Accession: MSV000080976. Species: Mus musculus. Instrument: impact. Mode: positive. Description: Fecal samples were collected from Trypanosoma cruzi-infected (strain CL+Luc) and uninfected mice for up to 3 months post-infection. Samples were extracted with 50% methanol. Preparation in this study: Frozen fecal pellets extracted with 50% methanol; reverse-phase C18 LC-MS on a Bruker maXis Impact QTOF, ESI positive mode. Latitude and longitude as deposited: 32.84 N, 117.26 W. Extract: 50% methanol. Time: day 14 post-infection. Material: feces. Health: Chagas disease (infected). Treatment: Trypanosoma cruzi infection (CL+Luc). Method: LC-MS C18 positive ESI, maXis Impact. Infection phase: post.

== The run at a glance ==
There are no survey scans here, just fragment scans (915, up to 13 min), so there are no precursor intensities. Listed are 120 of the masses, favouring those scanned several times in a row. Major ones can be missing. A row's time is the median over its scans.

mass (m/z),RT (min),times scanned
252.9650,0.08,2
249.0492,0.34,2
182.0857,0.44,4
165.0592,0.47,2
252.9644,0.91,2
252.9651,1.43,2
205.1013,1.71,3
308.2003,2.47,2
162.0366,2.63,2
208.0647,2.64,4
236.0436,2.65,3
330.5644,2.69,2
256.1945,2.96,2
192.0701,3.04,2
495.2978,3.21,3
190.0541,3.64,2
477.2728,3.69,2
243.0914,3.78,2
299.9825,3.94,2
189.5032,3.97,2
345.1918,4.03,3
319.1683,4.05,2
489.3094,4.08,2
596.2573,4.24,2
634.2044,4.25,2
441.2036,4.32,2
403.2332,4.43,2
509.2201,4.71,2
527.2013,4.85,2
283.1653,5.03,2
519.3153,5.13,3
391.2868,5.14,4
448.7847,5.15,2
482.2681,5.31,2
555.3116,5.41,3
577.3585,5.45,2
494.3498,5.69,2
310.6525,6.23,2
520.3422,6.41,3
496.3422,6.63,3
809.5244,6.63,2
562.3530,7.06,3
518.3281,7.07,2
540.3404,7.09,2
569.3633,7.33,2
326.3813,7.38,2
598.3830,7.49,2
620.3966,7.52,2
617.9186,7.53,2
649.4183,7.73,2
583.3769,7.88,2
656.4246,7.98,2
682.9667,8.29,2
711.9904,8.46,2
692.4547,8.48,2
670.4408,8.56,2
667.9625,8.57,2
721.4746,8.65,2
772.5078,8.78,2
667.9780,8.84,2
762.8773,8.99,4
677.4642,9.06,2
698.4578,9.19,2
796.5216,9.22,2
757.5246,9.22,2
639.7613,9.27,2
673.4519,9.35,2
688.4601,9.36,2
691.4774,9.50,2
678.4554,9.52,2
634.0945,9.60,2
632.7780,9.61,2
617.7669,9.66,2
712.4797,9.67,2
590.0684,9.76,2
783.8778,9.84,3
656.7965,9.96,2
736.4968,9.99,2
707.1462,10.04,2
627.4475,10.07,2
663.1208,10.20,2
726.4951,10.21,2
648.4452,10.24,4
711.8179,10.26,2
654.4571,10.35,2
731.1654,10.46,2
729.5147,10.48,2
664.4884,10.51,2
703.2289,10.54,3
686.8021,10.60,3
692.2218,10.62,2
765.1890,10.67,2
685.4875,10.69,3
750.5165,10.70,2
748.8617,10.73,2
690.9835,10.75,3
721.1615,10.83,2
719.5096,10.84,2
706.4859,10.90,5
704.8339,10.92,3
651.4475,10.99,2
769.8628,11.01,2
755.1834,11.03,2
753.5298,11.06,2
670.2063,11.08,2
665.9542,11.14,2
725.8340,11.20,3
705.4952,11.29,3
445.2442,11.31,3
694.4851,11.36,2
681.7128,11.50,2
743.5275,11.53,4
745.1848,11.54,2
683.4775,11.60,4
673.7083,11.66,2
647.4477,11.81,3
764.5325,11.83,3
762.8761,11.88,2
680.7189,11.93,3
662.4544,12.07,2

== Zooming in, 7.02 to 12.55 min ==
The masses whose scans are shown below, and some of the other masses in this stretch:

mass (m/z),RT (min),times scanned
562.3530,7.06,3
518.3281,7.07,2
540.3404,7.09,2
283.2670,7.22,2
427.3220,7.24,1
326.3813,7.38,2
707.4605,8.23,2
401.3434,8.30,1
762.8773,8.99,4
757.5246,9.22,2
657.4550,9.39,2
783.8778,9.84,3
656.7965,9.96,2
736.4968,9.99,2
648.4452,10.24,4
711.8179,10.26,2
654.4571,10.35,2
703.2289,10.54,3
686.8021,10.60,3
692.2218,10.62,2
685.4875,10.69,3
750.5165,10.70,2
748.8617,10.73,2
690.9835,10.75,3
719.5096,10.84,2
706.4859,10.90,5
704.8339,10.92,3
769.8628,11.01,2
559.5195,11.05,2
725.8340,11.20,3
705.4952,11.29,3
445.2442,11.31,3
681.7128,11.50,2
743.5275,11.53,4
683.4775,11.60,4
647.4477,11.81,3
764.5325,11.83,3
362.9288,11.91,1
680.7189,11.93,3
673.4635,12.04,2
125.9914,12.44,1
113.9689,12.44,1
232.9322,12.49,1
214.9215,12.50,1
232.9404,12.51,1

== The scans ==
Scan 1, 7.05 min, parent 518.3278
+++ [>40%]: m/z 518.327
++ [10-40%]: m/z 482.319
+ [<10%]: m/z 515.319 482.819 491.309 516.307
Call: Tentative composition C26H49NO7P+. This scan alone may not settle the call.

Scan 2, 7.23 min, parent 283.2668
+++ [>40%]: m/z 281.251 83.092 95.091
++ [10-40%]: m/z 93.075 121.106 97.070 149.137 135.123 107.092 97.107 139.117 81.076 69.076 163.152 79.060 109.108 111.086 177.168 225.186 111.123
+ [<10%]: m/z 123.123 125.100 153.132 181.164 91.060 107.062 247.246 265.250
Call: Tentative composition C18H35O2+. Much of the strong signal is not assigned to this ion.

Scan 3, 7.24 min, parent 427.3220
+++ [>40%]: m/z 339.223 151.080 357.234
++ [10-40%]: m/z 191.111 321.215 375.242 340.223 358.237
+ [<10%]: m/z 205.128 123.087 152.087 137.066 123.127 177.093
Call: Tentative composition C28H43O3+. Much of the strong signal is not assigned to this ion.

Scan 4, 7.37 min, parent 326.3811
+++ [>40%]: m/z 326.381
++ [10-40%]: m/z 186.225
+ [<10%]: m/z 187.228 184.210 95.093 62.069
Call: Tentative composition C22H48N+. This scan alone may not settle the call.

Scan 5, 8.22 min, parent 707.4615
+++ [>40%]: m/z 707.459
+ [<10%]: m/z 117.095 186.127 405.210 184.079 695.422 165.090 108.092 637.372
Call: Tentative composition C34H68NaO13+. This scan alone may not settle the call.

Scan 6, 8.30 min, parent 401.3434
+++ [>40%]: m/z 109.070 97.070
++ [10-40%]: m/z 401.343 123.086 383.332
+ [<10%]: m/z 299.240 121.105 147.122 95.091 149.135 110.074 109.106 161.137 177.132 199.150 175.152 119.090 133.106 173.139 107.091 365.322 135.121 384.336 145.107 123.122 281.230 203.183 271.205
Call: C27H45O2+; most likely C27H44O2 as [M+H]+. No structure assigned. Much of the strong signal is not assigned to this ion.

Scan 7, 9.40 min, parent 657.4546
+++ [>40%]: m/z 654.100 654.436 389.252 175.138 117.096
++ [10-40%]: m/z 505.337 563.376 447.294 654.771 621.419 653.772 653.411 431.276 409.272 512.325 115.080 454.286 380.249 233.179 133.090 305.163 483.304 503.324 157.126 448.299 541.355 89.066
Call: Tentative composition C34H66NaO10+. The call may need more than this one scan. Much of the strong signal is not assigned to this ion.

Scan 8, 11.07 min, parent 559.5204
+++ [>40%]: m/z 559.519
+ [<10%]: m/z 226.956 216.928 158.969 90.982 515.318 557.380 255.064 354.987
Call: Likely inorganic or metal-containing ion.

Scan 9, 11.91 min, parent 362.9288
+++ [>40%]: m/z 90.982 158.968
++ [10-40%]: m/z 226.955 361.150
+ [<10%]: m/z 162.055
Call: Likely salt cluster ion.

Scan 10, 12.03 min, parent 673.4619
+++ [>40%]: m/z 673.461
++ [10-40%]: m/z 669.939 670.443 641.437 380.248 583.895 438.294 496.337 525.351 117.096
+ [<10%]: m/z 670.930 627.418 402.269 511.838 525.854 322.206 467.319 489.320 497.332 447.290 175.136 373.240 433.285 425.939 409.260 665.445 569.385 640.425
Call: Precursor loses CH4O to 641.437, C2H6O to 627.418.

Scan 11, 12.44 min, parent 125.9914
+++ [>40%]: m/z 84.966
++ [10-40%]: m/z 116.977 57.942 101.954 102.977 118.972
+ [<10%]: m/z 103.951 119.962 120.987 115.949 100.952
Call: Likely inorganic or metal-containing ion.

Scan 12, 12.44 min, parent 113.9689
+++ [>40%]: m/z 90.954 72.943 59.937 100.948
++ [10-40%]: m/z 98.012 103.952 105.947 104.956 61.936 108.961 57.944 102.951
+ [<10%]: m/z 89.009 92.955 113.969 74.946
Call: Likely inorganic or metal-containing ion.

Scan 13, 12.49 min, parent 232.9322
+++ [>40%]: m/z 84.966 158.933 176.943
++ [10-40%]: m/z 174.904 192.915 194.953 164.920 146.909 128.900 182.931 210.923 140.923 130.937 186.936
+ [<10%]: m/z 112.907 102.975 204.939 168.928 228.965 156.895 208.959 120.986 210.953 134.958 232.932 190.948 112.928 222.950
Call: Likely inorganic or metal-containing ion.

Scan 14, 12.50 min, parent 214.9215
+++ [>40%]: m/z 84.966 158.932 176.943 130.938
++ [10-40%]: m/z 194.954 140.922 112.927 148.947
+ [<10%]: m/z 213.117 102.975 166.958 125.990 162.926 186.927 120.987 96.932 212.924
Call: Likely inorganic or metal-containing ion.

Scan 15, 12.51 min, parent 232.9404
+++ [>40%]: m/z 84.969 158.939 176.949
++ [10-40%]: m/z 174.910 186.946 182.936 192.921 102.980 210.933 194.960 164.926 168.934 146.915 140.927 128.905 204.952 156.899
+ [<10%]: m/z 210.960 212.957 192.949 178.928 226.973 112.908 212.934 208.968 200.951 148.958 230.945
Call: Likely inorganic or metal-containing ion.

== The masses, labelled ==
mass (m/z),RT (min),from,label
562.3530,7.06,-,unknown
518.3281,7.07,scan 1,tentatively C26H49NO7P+
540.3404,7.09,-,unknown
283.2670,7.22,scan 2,tentatively C18H35O2+ (the spectrum may be mixed)
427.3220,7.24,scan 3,tentatively C28H43O3+ (the spectrum may be mixed)
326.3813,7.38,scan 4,tentatively C22H48N+
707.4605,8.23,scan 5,"tentatively C34H68NaO13+, in a PEG-type series, so probably a contaminant"
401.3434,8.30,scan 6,probably C27H44O2 [M+H]+ (the spectrum may be mixed)
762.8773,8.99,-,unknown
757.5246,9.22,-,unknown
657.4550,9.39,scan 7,"tentatively C34H66NaO10+ (the spectrum may be mixed), in a PEG-type series, so probably a contaminant"
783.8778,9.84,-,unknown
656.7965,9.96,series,"probably an ethoxylated polymer, one of a series 44.026 Da apart in neutral mass"
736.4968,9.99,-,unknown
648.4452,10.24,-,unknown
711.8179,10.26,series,"probably an ethoxylated polymer, one of a series 44.026 Da apart in neutral mass"
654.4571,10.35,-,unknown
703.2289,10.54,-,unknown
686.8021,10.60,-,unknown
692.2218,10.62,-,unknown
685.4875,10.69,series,"probably an ethoxylated polymer, one of a series 44.026 Da apart in neutral mass"
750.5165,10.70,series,"probably an ethoxylated polymer, one of a series 44.026 Da apart in neutral mass"
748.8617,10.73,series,"probably an ethoxylated polymer, one of a series 44.026 Da apart in neutral mass"
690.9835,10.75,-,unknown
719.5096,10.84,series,"probably an ethoxylated polymer, one of a series 44.026 Da apart in neutral mass"
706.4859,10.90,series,"probably an ethoxylated polymer, one of a series 44.026 Da apart in neutral mass"
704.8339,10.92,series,"probably an ethoxylated polymer, one of a series 44.026 Da apart in neutral mass"
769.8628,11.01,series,"probably an ethoxylated polymer, one of a series 44.026 Da apart in neutral mass"
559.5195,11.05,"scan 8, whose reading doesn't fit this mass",unknown
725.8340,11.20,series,"probably an ethoxylated polymer, one of a series 44.026 Da apart in neutral mass"
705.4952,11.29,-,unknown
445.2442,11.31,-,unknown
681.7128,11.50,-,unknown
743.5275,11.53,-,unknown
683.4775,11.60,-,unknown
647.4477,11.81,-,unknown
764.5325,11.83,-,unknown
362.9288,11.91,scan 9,probably a salt cluster ion
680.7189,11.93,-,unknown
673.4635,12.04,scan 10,unknown
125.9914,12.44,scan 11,probably an inorganic or metal-containing ion
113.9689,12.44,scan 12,probably an inorganic or metal-containing ion
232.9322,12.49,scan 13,probably an inorganic or metal-containing ion
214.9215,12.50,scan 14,probably an inorganic or metal-containing ion
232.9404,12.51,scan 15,probably an inorganic or metal-containing ion